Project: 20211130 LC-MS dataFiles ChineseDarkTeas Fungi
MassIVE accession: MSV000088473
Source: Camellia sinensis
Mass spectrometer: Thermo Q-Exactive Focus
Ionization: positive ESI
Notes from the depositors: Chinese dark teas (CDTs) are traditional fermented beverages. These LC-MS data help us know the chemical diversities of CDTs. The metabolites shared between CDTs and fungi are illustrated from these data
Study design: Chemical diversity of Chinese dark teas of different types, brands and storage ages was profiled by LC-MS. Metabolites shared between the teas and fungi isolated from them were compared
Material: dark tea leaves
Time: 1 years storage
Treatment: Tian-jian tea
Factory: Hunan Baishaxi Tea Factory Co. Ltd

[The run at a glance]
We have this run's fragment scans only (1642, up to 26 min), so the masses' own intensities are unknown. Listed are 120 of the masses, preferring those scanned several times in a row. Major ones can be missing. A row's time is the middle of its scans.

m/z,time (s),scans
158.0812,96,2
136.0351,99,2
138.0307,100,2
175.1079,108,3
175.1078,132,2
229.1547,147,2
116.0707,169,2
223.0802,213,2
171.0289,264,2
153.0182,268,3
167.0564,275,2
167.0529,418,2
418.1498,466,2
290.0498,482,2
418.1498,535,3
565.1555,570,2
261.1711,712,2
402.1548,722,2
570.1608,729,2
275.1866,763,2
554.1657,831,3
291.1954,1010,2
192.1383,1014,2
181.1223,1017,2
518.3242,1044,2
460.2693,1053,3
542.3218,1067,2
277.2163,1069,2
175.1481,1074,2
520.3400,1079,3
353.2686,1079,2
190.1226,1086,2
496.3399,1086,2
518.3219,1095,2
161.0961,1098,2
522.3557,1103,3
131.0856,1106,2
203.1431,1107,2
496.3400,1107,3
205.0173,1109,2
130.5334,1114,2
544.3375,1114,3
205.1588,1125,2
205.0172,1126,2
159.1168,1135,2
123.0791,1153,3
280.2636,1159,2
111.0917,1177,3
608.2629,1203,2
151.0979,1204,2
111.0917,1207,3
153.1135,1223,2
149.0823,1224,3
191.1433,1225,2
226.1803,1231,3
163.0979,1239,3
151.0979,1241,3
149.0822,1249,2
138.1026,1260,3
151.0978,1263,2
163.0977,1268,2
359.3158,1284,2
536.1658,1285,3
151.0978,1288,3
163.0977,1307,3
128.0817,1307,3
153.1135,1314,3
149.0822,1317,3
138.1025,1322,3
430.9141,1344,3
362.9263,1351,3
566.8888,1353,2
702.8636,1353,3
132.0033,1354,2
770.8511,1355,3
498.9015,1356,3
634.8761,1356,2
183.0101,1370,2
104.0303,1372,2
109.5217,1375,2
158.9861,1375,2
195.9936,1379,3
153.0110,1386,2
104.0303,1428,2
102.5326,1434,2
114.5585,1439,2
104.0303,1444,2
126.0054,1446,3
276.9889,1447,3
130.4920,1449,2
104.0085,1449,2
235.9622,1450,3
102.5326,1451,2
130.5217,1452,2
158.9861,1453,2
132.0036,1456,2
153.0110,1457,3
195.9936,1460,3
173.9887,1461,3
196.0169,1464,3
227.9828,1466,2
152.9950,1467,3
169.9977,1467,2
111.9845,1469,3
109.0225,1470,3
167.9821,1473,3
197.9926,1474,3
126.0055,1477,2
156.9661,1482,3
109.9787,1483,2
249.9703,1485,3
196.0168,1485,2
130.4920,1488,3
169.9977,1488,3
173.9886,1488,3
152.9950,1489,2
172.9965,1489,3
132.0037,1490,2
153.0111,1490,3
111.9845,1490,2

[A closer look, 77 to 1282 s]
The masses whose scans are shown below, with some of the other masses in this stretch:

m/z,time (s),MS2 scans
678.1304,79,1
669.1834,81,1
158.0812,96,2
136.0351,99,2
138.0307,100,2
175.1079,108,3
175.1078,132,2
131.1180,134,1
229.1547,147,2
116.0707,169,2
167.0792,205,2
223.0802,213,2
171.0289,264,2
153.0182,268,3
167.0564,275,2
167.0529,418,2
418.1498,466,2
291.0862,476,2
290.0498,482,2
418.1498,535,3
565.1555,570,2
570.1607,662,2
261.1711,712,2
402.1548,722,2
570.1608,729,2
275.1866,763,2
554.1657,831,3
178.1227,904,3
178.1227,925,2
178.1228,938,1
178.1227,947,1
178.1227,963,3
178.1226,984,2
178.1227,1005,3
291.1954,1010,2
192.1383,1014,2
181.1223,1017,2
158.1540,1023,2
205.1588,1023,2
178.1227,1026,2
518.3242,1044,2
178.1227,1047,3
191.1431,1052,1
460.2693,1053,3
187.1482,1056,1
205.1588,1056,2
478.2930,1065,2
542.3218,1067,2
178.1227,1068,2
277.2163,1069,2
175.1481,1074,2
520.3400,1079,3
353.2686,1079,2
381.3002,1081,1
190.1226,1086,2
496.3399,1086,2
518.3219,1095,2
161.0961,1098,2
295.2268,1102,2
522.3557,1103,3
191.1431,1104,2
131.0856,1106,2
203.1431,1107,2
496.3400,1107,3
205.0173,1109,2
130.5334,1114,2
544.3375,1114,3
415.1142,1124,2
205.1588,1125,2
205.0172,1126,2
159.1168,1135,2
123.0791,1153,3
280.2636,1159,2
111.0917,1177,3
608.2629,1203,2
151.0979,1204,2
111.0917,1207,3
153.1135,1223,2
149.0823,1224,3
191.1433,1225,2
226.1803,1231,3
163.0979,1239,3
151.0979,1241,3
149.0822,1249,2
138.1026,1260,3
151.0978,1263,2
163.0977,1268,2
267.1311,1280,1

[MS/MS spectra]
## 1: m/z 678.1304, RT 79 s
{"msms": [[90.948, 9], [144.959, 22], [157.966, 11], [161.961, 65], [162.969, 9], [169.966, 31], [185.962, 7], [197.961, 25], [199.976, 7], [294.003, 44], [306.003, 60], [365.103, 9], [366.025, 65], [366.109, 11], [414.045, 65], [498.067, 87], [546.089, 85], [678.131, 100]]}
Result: Losses from the precursor: C5H8O4 to 546.089, C6H12O6 to 498.067.

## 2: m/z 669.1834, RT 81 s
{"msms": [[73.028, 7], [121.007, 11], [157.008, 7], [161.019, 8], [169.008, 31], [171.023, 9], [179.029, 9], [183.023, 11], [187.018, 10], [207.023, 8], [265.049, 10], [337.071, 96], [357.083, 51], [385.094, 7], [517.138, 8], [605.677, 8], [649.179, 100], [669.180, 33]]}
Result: Losses from the precursor: HF to 649.179. Small ions: 73.028 C3H5O2+.

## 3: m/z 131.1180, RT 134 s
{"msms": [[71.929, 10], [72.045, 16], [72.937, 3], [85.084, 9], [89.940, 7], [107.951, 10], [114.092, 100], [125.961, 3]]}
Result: [M+H]+ of C6H14N2O; best candidate, uncertain: N-acetylputrescine, CC(=O)NCCCCN. Estimated probability 0.57.
Peaks:
- 114.092: C6H12NO+ loss of NH3
- 72.045: C3H6NO+ loss of C3H9N
Chance of each structure for C6H14N2O [M+H]+:
- N-acetylputrescine, CC(=O)NCCCCN 0.57
- other 0.43

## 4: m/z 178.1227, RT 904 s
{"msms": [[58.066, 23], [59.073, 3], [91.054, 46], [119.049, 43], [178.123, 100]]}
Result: The ion is C11H16NO+. Estimated probability 1.00.
Peaks:
- 178.123: precursor
- 119.049: C8H7O+ loss of C3H9N
- 91.054: C7H7+ loss of C4H9NO
- 58.066: C3H8N+ loss of C8H8O
Chance of each structure for C11H16NO [M]+:
- (3-formylphenyl)methyl-trimethylazanium, C[N+](C)(C)Cc1cccc(C=O)c1 0.34
- (2-formylphenyl)methyl-trimethylazanium, C[N+](C)(C)Cc1ccccc1C=O 0.27
- trimethyl(phenacyl)azanium, C[N+](C)(C)CC(=O)c1ccccc1 0.16
- (4-formylphenyl)methyl-trimethylazanium, C[N+](C)(C)Cc1ccc(C=O)cc1 0.04
- other 0.19

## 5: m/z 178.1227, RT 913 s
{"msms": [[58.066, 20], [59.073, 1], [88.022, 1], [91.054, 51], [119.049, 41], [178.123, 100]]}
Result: The ion is C11H16NO+. Estimated probability 1.00.
Peaks:
- 178.123: precursor
- 119.049: C8H7O+ loss of C3H9N
- 91.054: C7H7+ loss of C4H9NO
- 58.066: C3H8N+ loss of C8H8O
Chance of each structure for C11H16NO [M]+:
- (3-formylphenyl)methyl-trimethylazanium, C[N+](C)(C)Cc1cccc(C=O)c1 0.34
- (2-formylphenyl)methyl-trimethylazanium, C[N+](C)(C)Cc1ccccc1C=O 0.27
- trimethyl(phenacyl)azanium, C[N+](C)(C)CC(=O)c1ccccc1 0.16
- (4-formylphenyl)methyl-trimethylazanium, C[N+](C)(C)Cc1ccc(C=O)cc1 0.04
- other 0.19

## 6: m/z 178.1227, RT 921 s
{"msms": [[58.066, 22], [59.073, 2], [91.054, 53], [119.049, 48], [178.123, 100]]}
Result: The ion is C11H16NO+. Estimated probability 1.00.
Peaks:
- 178.123: precursor
- 119.049: C8H7O+ loss of C3H9N
- 91.054: C7H7+ loss of C4H9NO
- 58.066: C3H8N+ loss of C8H8O
Chance of each structure for C11H16NO [M]+:
- (3-formylphenyl)methyl-trimethylazanium, C[N+](C)(C)Cc1cccc(C=O)c1 0.34
- (2-formylphenyl)methyl-trimethylazanium, C[N+](C)(C)Cc1ccccc1C=O 0.27
- trimethyl(phenacyl)azanium, C[N+](C)(C)CC(=O)c1ccccc1 0.16
- (4-formylphenyl)methyl-trimethylazanium, C[N+](C)(C)Cc1ccc(C=O)cc1 0.04
- other 0.19

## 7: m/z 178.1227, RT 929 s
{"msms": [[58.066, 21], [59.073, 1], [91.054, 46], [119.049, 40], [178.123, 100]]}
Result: The ion is C11H16NO+. Estimated probability 1.00.
Peaks:
- 178.123: precursor
- 119.049: C8H7O+ loss of C3H9N
- 91.054: C7H7+ loss of C4H9NO
- 58.066: C3H8N+ loss of C8H8O
Chance of each structure for C11H16NO [M]+:
- (3-formylphenyl)methyl-trimethylazanium, C[N+](C)(C)Cc1cccc(C=O)c1 0.34
- (2-formylphenyl)methyl-trimethylazanium, C[N+](C)(C)Cc1ccccc1C=O 0.27
- trimethyl(phenacyl)azanium, C[N+](C)(C)CC(=O)c1ccccc1 0.16
- (4-formylphenyl)methyl-trimethylazanium, C[N+](C)(C)Cc1ccc(C=O)cc1 0.04
- other 0.19

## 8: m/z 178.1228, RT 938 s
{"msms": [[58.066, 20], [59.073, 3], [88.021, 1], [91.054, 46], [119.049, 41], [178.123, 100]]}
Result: The ion is C11H16NO+. Estimated probability 1.00.
Peaks:
- 178.123: precursor
- 119.049: C8H7O+ loss of C3H9N
- 91.054: C7H7+ loss of C4H9NO
- 58.066: C3H8N+ loss of C8H8O
Chance of each structure for C11H16NO [M]+:
- (3-formylphenyl)methyl-trimethylazanium, C[N+](C)(C)Cc1cccc(C=O)c1 0.34
- (2-formylphenyl)methyl-trimethylazanium, C[N+](C)(C)Cc1ccccc1C=O 0.27
- trimethyl(phenacyl)azanium, C[N+](C)(C)CC(=O)c1ccccc1 0.16
- (4-formylphenyl)methyl-trimethylazanium, C[N+](C)(C)Cc1ccc(C=O)cc1 0.04
- other 0.19

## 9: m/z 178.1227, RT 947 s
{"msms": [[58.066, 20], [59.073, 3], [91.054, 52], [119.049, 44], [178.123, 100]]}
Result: The ion is C11H16NO+. Estimated probability 1.00.
Peaks:
- 178.123: precursor
- 119.049: C8H7O+ loss of C3H9N
- 91.054: C7H7+ loss of C4H9NO
- 58.066: C3H8N+ loss of C8H8O
Chance of each structure for C11H16NO [M]+:
- (3-formylphenyl)methyl-trimethylazanium, C[N+](C)(C)Cc1cccc(C=O)c1 0.34
- (2-formylphenyl)methyl-trimethylazanium, C[N+](C)(C)Cc1ccccc1C=O 0.27
- trimethyl(phenacyl)azanium, C[N+](C)(C)CC(=O)c1ccccc1 0.16
- (4-formylphenyl)methyl-trimethylazanium, C[N+](C)(C)Cc1ccc(C=O)cc1 0.04
- other 0.19

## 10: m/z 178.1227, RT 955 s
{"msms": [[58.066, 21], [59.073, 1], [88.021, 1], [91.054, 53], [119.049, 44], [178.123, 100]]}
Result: The ion is C11H16NO+. Estimated probability 1.00.
Peaks:
- 178.123: precursor
- 119.049: C8H7O+ loss of C3H9N
- 91.054: C7H7+ loss of C4H9NO
- 58.066: C3H8N+ loss of C8H8O
Chance of each structure for C11H16NO [M]+:
- (3-formylphenyl)methyl-trimethylazanium, C[N+](C)(C)Cc1cccc(C=O)c1 0.34
- (2-formylphenyl)methyl-trimethylazanium, C[N+](C)(C)Cc1ccccc1C=O 0.27
- trimethyl(phenacyl)azanium, C[N+](C)(C)CC(=O)c1ccccc1 0.16
- (4-formylphenyl)methyl-trimethylazanium, C[N+](C)(C)Cc1ccc(C=O)cc1 0.04
- other 0.19

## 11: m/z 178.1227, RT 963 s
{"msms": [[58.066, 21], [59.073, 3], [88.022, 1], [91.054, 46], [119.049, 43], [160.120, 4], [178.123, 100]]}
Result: The ion is C11H16NO+. Estimated probability 1.00.
Peaks:
- 178.123: precursor
- 119.049: C8H7O+ loss of C3H9N
- 91.054: C7H7+ loss of C4H9NO
- 58.066: C3H8N+ loss of C8H8O
Chance of each structure for C11H16NO [M]+:
- (3-formylphenyl)methyl-trimethylazanium, C[N+](C)(C)Cc1cccc(C=O)c1 0.34
- (2-formylphenyl)methyl-trimethylazanium, C[N+](C)(C)Cc1ccccc1C=O 0.27
- trimethyl(phenacyl)azanium, C[N+](C)(C)CC(=O)c1ccccc1 0.16
- (4-formylphenyl)methyl-trimethylazanium, C[N+](C)(C)Cc1ccc(C=O)cc1 0.04
- other 0.19

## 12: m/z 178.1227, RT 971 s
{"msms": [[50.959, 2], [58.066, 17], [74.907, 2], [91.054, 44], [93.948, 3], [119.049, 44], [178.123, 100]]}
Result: The ion is C11H16NO+. Estimated probability 1.00.
Peaks:
- 178.123: precursor
- 119.049: C8H7O+ loss of C3H9N
- 91.054: C7H7+ loss of C4H9NO
- 58.066: C3H8N+ loss of C8H8O
Chance of each structure for C11H16NO [M]+:
- (3-formylphenyl)methyl-trimethylazanium, C[N+](C)(C)Cc1cccc(C=O)c1 0.34
- (2-formylphenyl)methyl-trimethylazanium, C[N+](C)(C)Cc1ccccc1C=O 0.27
- trimethyl(phenacyl)azanium, C[N+](C)(C)CC(=O)c1ccccc1 0.16
- (4-formylphenyl)methyl-trimethylazanium, C[N+](C)(C)Cc1ccc(C=O)cc1 0.04
- other 0.19

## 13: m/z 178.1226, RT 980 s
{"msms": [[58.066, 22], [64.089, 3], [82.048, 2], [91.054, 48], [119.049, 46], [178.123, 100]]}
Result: The ion is C11H16NO+. Estimated probability 1.00.
Peaks:
- 178.123: precursor
- 119.049: C8H7O+ loss of C3H9N
- 91.054: C7H7+ loss of C4H9NO
- 58.066: C3H8N+ loss of C8H8O
Chance of each structure for C11H16NO [M]+:
- (3-formylphenyl)methyl-trimethylazanium, C[N+](C)(C)Cc1cccc(C=O)c1 0.34
- (2-formylphenyl)methyl-trimethylazanium, C[N+](C)(C)Cc1ccccc1C=O 0.27
- trimethyl(phenacyl)azanium, C[N+](C)(C)CC(=O)c1ccccc1 0.16
- (4-formylphenyl)methyl-trimethylazanium, C[N+](C)(C)Cc1ccc(C=O)cc1 0.04
- other 0.19

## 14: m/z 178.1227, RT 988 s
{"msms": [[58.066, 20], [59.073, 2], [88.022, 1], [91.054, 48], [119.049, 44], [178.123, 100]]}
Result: The ion is C11H16NO+. Estimated probability 1.00.
Peaks:
- 178.123: precursor
- 119.049: C8H7O+ loss of C3H9N
- 91.054: C7H7+ loss of C4H9NO
- 58.066: C3H8N+ loss of C8H8O
Chance of each structure for C11H16NO [M]+:
- (3-formylphenyl)methyl-trimethylazanium, C[N+](C)(C)Cc1cccc(C=O)c1 0.34
- (2-formylphenyl)methyl-trimethylazanium, C[N+](C)(C)Cc1ccccc1C=O 0.27
- trimethyl(phenacyl)azanium, C[N+](C)(C)CC(=O)c1ccccc1 0.16
- (4-formylphenyl)methyl-trimethylazanium, C[N+](C)(C)Cc1ccc(C=O)cc1 0.04
- other 0.19

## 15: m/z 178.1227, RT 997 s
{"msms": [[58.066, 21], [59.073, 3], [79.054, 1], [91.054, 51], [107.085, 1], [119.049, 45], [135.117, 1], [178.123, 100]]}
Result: The ion is C11H16NO+. Estimated probability 1.00.
Peaks:
- 178.123: precursor
- 119.049: C8H7O+ loss of C3H9N
- 91.054: C7H7+ loss of C4H9NO
- 58.066: C3H8N+ loss of C8H8O
Chance of each structure for C11H16NO [M]+:
- (3-formylphenyl)methyl-trimethylazanium, C[N+](C)(C)Cc1cccc(C=O)c1 0.34
- (2-formylphenyl)methyl-trimethylazanium, C[N+](C)(C)Cc1ccccc1C=O 0.27
- trimethyl(phenacyl)azanium, C[N+](C)(C)CC(=O)c1ccccc1 0.16
- (4-formylphenyl)methyl-trimethylazanium, C[N+](C)(C)Cc1ccc(C=O)cc1 0.04
- other 0.19

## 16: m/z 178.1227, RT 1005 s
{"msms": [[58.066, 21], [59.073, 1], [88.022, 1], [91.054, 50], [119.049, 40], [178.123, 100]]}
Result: The ion is C11H16NO+. Estimated probability 1.00.
Peaks:
- 178.123: precursor
- 119.049: C8H7O+ loss of C3H9N
- 91.054: C7H7+ loss of C4H9NO
- 58.066: C3H8N+ loss of C8H8O
Chance of each structure for C11H16NO [M]+:
- (3-formylphenyl)methyl-trimethylazanium, C[N+](C)(C)Cc1cccc(C=O)c1 0.34
- (2-formylphenyl)methyl-trimethylazanium, C[N+](C)(C)Cc1ccccc1C=O 0.27
- trimethyl(phenacyl)azanium, C[N+](C)(C)CC(=O)c1ccccc1 0.16
- (4-formylphenyl)methyl-trimethylazanium, C[N+](C)(C)Cc1ccc(C=O)cc1 0.04
- other 0.19

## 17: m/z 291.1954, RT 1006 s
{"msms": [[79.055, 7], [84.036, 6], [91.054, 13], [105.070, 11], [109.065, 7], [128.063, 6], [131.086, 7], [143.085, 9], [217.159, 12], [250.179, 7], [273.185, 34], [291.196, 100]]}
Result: The ion is C18H27O3+. Estimated probability 0.99.
Peaks:
- 291.196: precursor
- 273.185: C18H25O2+ loss of H2O
- 217.159: C15H21O+ loss of C3H6O2
- 143.085: C11H11+ loss of C7H16O3
- 131.086: C10H11+ loss of C8H16O3
- 128.063: C10H8+•
- 109.065: C7H9O+ loss of C11H18O2
- 105.070: C8H9+ loss of C10H18O3
- 91.054: C7H7+
- 79.055: C6H7+
Chance of each structure for C18H26O3 [M+H]+:
- CC12C(O)CCC1C1CCC3=CC(=O)CCC3C1CC2O 0.23
- CC1OC(O)C2(C)CCC3C4CCC(=O)C=C4CCC3C12 0.07
- CC12CC(O)C3C4CCC(=O)C=C4CCC3C1CCC2O 0.06
- CC12CCC3C4CCC(=O)C=C4C(O)CC3C1CCC2O 0.06
- other 0.58

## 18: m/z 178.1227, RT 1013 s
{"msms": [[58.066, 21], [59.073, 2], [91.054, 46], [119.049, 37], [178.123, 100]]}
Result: The ion is C11H16NO+. Estimated probability 1.00.
Peaks:
- 178.123: precursor
- 119.049: C8H7O+ loss of C3H9N
- 91.054: C7H7+ loss of C4H9NO
- 58.066: C3H8N+ loss of C8H8O
Chance of each structure for C11H16NO [M]+:
- (3-formylphenyl)methyl-trimethylazanium, C[N+](C)(C)Cc1cccc(C=O)c1 0.34
- (2-formylphenyl)methyl-trimethylazanium, C[N+](C)(C)Cc1ccccc1C=O 0.27
- trimethyl(phenacyl)azanium, C[N+](C)(C)CC(=O)c1ccccc1 0.16
- (4-formylphenyl)methyl-trimethylazanium, C[N+](C)(C)Cc1ccc(C=O)cc1 0.04
- other 0.19

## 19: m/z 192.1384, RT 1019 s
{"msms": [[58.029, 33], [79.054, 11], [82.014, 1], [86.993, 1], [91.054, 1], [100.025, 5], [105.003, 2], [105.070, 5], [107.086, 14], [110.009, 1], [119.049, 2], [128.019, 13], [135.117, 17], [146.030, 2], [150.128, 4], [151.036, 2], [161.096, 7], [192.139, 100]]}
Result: C12H18NO+; most likely C12H17NO as [M+H]+. No structure assigned. Estimated probability 0.97. Class: Benzene and substituted derivatives.
Peaks:
- 192.139: precursor
- 161.096: C11H13O+ loss of CH5N
- 150.128: C10H16N+ loss of C2H2O
- 135.117: C10H15+ loss of C2H3NO
- 119.049: C8H7O+ loss of C4H11N
- 107.086: C8H11+ loss of C4H7NO
- 105.070: C8H9+ loss of C4H9NO
- 79.054: C6H7+ loss of C6H11NO
- 58.029: C2H4NO+ loss of C10H14
Chance of each structure for C12H17NO [M+H]+:
- 3,4-diethyl-N-methylbenzamide, CCc1ccc(C(=O)NC)cc1CC 0.08
- 3,5-diethyl-N-methylbenzamide, CCc1cc(CC)cc(C(=O)NC)c1 0.06
- other 0.86

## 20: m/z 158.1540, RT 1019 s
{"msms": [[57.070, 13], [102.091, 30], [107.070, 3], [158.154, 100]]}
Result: C9H20NO+; most likely C9H19NO as [M+H]+. No structure assigned. Estimated probability 0.97.
Peaks:
- 158.154: precursor
- 102.091: C5H12NO+ loss of C4H8
- 57.070: C4H9+ loss of C5H11NO

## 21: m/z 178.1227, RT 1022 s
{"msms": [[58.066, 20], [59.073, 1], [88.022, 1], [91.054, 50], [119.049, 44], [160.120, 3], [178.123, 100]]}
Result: The ion is C11H16NO+. Estimated probability 1.00.
Peaks:
- 178.123: precursor
- 119.049: C8H7O+ loss of C3H9N
- 91.054: C7H7+ loss of C4H9NO
- 58.066: C3H8N+ loss of C8H8O
Chance of each structure for C11H16NO [M]+:
- (3-formylphenyl)methyl-trimethylazanium, C[N+](C)(C)Cc1cccc(C=O)c1 0.34
- (2-formylphenyl)methyl-trimethylazanium, C[N+](C)(C)Cc1ccccc1C=O 0.27
- trimethyl(phenacyl)azanium, C[N+](C)(C)CC(=O)c1ccccc1 0.16
- (4-formylphenyl)methyl-trimethylazanium, C[N+](C)(C)Cc1ccc(C=O)cc1 0.04
- other 0.19

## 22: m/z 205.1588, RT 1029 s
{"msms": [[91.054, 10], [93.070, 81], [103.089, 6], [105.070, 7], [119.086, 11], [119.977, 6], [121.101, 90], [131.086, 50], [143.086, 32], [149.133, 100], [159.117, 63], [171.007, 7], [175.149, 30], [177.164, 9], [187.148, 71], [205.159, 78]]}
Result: The ion is C14H21O+. Estimated probability 1.00.
Peaks:
- 205.159: precursor
- 187.148: C14H19+ loss of H2O
- 177.164: C13H21+ loss of CO
- 175.149: C13H19+ loss of CH2O
- 159.117: C12H15+ loss of C2H6O
- 149.133: C11H17+ loss of C3H4O
- 143.086: C11H11+
- 131.086: C10H11+ loss of C4H10O
- 121.101: C9H13+ loss of C5H8O
- 119.086: C9H11+ loss of C5H10O
- 105.070: C8H9+ loss of C6H12O
- 93.070: C7H9+ loss of C7H12O
- 91.054: C7H7+ loss of C7H14O

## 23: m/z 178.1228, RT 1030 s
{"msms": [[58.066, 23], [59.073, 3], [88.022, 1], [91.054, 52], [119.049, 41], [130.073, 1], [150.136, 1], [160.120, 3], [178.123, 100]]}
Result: The ion is C11H16NO+. Estimated probability 1.00.
Peaks:
- 178.123: precursor
- 119.049: C8H7O+ loss of C3H9N
- 91.054: C7H7+ loss of C4H9NO
- 58.066: C3H8N+ loss of C8H8O
Chance of each structure for C11H16NO [M]+:
- (3-formylphenyl)methyl-trimethylazanium, C[N+](C)(C)Cc1cccc(C=O)c1 0.34
- (2-formylphenyl)methyl-trimethylazanium, C[N+](C)(C)Cc1ccccc1C=O 0.27
- trimethyl(phenacyl)azanium, C[N+](C)(C)CC(=O)c1ccccc1 0.16
- (4-formylphenyl)methyl-trimethylazanium, C[N+](C)(C)Cc1ccc(C=O)cc1 0.04
- other 0.19

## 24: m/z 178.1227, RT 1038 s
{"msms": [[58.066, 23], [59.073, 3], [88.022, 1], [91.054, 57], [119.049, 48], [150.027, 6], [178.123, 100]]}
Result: The ion is C11H16NO+. Estimated probability 1.00.
Peaks:
- 178.123: precursor
- 119.049: C8H7O+ loss of C3H9N
- 91.054: C7H7+ loss of C4H9NO
- 58.066: C3H8N+ loss of C8H8O
Chance of each structure for C11H16NO [M]+:
- (3-formylphenyl)methyl-trimethylazanium, C[N+](C)(C)Cc1cccc(C=O)c1 0.34
- (2-formylphenyl)methyl-trimethylazanium, C[N+](C)(C)Cc1ccccc1C=O 0.27
- trimethyl(phenacyl)azanium, C[N+](C)(C)CC(=O)c1ccccc1 0.16
- (4-formylphenyl)methyl-trimethylazanium, C[N+](C)(C)Cc1ccc(C=O)cc1 0.04
- other 0.19

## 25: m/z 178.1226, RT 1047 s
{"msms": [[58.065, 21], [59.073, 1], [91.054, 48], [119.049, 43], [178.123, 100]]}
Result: The ion is C11H16NO+. Estimated probability 1.00.
Peaks:
- 178.123: precursor
- 119.049: C8H7O+ loss of C3H9N
- 91.054: C7H7+ loss of C4H9NO
- 58.065: C3H8N+ loss of C8H8O
Chance of each structure for C11H16NO [M]+:
- (3-formylphenyl)methyl-trimethylazanium, C[N+](C)(C)Cc1cccc(C=O)c1 0.34
- (2-formylphenyl)methyl-trimethylazanium, C[N+](C)(C)Cc1ccccc1C=O 0.27
- trimethyl(phenacyl)azanium, C[N+](C)(C)CC(=O)c1ccccc1 0.16
- (4-formylphenyl)methyl-trimethylazanium, C[N+](C)(C)Cc1ccc(C=O)cc1 0.04
- other 0.19

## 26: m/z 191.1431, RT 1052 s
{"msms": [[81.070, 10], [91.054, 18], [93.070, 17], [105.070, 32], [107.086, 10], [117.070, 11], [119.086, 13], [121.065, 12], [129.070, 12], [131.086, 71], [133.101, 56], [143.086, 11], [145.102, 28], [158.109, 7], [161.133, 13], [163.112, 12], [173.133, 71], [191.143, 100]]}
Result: The ion is C13H19O+. Estimated probability 1.00.
Peaks:
- 191.143: precursor
- 173.133: C13H17+ loss of H2O
- 163.112: C11H15O+ loss of C2H4
- 161.133: C12H17+ loss of CH2O
- 145.102: C11H13+ loss of C2H6O
- 143.086: C11H11+
- 133.101: C10H13+ loss of C3H6O
- 131.086: C10H11+ loss of C3H8O
- 129.070: C10H9+
- 121.065: C8H9O+ loss of C5H10
- 119.086: C9H11+ loss of C4H8O
- 117.070: C9H9+ loss of C4H10O
- 107.086: C8H11+ loss of C5H8O
- 105.070: C8H9+ loss of C5H10O
- 93.070: C7H9+ loss of C6H10O
- 91.054: C7H7+ loss of C6H12O
- 81.070: C6H9+ loss of C7H10O

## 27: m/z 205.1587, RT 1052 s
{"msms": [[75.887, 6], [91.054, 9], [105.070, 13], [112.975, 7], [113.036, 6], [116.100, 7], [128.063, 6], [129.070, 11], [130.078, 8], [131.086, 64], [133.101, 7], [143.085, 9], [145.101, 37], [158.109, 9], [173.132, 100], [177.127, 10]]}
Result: The ion is C14H21O+. Estimated probability 1.00.
Peaks:
- 177.127: C12H17O+ loss of C2H4
- 173.132: C13H17+ loss of CH4O
- 145.101: C11H13+ loss of C3H8O
- 143.085: C11H11+
- 133.101: C10H13+ loss of C4H8O
- 131.086: C10H11+ loss of C4H10O
- 105.070: C8H9+ loss of C6H12O
- 91.054: C7H7+ loss of C7H14O

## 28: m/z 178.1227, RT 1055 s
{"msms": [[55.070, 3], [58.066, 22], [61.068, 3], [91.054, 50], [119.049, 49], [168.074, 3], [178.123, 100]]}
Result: The ion is C11H16NO+. Estimated probability 1.00.
Peaks:
- 178.123: precursor
- 119.049: C8H7O+ loss of C3H9N
- 91.054: C7H7+ loss of C4H9NO
- 58.066: C3H8N+ loss of C8H8O
Chance of each structure for C11H16NO [M]+:
- (3-formylphenyl)methyl-trimethylazanium, C[N+](C)(C)Cc1cccc(C=O)c1 0.34
- (2-formylphenyl)methyl-trimethylazanium, C[N+](C)(C)Cc1ccccc1C=O 0.27
- trimethyl(phenacyl)azanium, C[N+](C)(C)CC(=O)c1ccccc1 0.16
- (4-formylphenyl)methyl-trimethylazanium, C[N+](C)(C)Cc1ccc(C=O)cc1 0.04
- other 0.19

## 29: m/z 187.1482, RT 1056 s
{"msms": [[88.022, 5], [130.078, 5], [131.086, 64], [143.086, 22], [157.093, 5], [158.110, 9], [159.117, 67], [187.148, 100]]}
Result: The ion is C14H19+. Estimated probability 0.99.
Peaks:
- 187.148: precursor
- 159.117: C12H15+ loss of C2H4
- 158.110: C12H14+•
- 143.086: C11H11+ loss of C3H8
- 131.086: C10H11+ loss of C4H8

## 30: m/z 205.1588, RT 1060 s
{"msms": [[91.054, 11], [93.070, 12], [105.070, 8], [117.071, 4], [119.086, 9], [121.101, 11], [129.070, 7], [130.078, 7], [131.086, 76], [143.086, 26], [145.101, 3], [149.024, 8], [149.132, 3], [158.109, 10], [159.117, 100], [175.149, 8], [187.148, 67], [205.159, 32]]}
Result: The ion is C14H21O+. Estimated probability 1.00.
Peaks:
- 205.159: precursor
- 187.148: C14H19+ loss of H2O
- 175.149: C13H19+ loss of CH2O
- 159.117: C12H15+ loss of C2H6O
- 143.086: C11H11+
- 131.086: C10H11+ loss of C4H10O
- 121.101: C9H13+ loss of C5H8O
- 119.086: C9H11+ loss of C5H10O
- 105.070: C8H9+ loss of C6H12O
- 93.070: C7H9+ loss of C7H12O
- 91.054: C7H7+ loss of C7H14O

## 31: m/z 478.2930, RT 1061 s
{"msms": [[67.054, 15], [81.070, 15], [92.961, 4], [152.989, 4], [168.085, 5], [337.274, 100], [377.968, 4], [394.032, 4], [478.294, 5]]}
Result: LPE 18:2, C23H44NO7P, [M+H]+; lysophosphatidylethanolamine by its class-specific fragments.
Peaks:
- 478.294: precursor
- 337.274: C21H37O3+ loss of C2H8NO4P
- 81.070: C6H9+
- 67.054: C5H7+

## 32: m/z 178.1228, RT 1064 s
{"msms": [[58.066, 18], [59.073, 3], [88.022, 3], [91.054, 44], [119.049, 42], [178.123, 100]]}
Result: The ion is C11H16NO+. Estimated probability 1.00.
Peaks:
- 178.123: precursor
- 119.049: C8H7O+ loss of C3H9N
- 91.054: C7H7+ loss of C4H9NO
- 58.066: C3H8N+ loss of C8H8O
Chance of each structure for C11H16NO [M]+:
- (3-formylphenyl)methyl-trimethylazanium, C[N+](C)(C)Cc1cccc(C=O)c1 0.34
- (2-formylphenyl)methyl-trimethylazanium, C[N+](C)(C)Cc1ccccc1C=O 0.27
- trimethyl(phenacyl)azanium, C[N+](C)(C)CC(=O)c1ccccc1 0.16
- (4-formylphenyl)methyl-trimethylazanium, C[N+](C)(C)Cc1ccc(C=O)cc1 0.04
- other 0.19

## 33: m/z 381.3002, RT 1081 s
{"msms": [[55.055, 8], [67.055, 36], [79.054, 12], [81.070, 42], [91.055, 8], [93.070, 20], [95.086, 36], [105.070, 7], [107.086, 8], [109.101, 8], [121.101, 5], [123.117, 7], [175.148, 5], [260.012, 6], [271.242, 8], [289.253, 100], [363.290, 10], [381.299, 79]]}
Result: The ion is C23H41O4+. Estimated probability 0.98.
Peaks:
- 381.299: precursor
- 363.290: C23H39O3+ loss of H2O
- 289.253: C20H33O+ loss of C3H8O3
- 271.242: C20H31+
- 175.148: C13H19+
- 123.117: C9H15+
- 121.101: C9H13+
- 109.101: C8H13+
- 107.086: C8H11+
- 105.070: C8H9+
- 95.086: C7H11+
- 93.070: C7H9+
- 91.055: C7H7+
- 81.070: C6H9+
- 79.054: C6H7+
- 67.055: C5H7+
- 55.055: C4H7+

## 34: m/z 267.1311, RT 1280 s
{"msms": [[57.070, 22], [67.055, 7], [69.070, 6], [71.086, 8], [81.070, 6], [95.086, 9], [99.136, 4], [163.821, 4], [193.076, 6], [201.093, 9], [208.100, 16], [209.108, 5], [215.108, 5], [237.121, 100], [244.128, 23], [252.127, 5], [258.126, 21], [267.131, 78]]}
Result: Losses from the precursor: CH2O to 237.121. Small ions: 95.086 C7H11+, 81.070 C6H9+, 71.086 C5H11+, 69.070 C5H9+, 67.055 C5H7+, 57.070 C4H9+.

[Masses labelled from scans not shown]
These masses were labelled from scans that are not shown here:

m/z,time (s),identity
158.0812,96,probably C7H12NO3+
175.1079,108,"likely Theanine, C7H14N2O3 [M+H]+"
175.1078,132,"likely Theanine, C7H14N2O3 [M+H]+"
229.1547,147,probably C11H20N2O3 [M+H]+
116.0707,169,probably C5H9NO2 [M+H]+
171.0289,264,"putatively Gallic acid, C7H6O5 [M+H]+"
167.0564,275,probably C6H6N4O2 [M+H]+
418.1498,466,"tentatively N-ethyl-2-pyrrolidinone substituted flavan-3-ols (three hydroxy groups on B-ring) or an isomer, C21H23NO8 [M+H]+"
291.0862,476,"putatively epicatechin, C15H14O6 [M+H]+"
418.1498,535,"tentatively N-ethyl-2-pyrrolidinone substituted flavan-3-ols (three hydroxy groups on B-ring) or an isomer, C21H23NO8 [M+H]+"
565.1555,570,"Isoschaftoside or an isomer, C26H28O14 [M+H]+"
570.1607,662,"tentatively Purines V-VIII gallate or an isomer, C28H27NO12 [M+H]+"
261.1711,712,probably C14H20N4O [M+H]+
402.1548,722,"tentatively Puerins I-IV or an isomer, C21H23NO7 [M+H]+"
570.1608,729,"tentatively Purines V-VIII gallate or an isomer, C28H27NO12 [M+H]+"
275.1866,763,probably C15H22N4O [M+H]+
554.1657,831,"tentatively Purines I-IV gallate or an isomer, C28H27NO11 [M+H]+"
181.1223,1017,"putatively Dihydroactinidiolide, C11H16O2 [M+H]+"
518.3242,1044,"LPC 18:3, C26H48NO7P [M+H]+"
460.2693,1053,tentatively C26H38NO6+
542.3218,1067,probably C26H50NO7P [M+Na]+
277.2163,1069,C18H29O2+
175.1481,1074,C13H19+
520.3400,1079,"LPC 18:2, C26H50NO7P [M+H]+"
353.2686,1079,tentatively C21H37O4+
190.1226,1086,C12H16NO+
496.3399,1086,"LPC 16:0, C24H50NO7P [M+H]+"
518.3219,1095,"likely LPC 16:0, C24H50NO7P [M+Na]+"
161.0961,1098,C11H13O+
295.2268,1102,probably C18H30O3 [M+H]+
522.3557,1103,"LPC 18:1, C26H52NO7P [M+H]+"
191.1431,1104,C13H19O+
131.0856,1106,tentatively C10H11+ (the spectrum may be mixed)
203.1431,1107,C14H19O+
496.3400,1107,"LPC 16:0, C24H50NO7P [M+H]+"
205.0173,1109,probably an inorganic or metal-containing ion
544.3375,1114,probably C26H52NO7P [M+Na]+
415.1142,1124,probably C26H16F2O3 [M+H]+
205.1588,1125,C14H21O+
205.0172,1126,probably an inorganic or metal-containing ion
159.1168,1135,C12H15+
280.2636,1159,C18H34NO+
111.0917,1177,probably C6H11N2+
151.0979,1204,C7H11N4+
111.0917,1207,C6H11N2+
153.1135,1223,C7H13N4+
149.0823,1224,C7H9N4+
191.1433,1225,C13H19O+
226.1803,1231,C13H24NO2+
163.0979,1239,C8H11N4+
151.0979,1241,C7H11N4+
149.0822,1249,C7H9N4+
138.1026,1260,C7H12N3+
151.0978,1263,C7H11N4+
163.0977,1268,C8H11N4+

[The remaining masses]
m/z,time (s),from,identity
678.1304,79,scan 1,unknown
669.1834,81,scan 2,unknown
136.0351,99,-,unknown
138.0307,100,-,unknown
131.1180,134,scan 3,"tentatively N-acetylputrescine, C6H14N2O [M+H]+"
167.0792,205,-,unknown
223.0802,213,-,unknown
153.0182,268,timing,probably [M+H-H2O]+ of the molecule that gives 171.0289 (putatively Gallic acid)
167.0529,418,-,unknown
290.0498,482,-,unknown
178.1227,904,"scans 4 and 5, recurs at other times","C11H16NO+ (perhaps background, or a peak's tail)"
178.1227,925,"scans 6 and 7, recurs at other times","C11H16NO+ (perhaps background, or a peak's tail)"
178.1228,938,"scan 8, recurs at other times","C11H16NO+ (perhaps background, or a peak's tail)"
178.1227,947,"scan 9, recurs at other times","C11H16NO+ (perhaps background, or a peak's tail)"
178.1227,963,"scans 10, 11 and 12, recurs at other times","C11H16NO+ (perhaps background, or a peak's tail)"
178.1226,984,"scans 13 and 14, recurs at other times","C11H16NO+ (perhaps background, or a peak's tail)"
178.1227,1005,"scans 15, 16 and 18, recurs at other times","C11H16NO+ (perhaps background, or a peak's tail)"
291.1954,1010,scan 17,C18H27O3+
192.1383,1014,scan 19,probably C12H17NO [M+H]+
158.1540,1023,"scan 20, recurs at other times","probably C9H19NO [M+H]+ (perhaps background, or a peak's tail)"
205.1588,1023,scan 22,C14H21O+
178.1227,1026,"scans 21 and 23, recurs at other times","C11H16NO+ (perhaps background, or a peak's tail)"
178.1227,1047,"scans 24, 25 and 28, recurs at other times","C11H16NO+ (perhaps background, or a peak's tail)"
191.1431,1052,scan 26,C13H19O+
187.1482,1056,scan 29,C14H19+
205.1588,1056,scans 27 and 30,C14H21O+
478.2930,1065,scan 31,"LPE 18:2, C23H44NO7P [M+H]+"
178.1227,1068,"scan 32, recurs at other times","C11H16NO+ (perhaps background, or a peak's tail)"
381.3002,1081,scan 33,C23H41O4+
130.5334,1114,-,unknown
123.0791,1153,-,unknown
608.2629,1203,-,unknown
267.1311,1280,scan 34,unknown

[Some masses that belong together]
- At 264 s, 2 masses probably come from one molecule, putatively Gallic acid (C7H6O5): 171.0289 [M+H]+ and 153.0182 [M+H-H2O]+.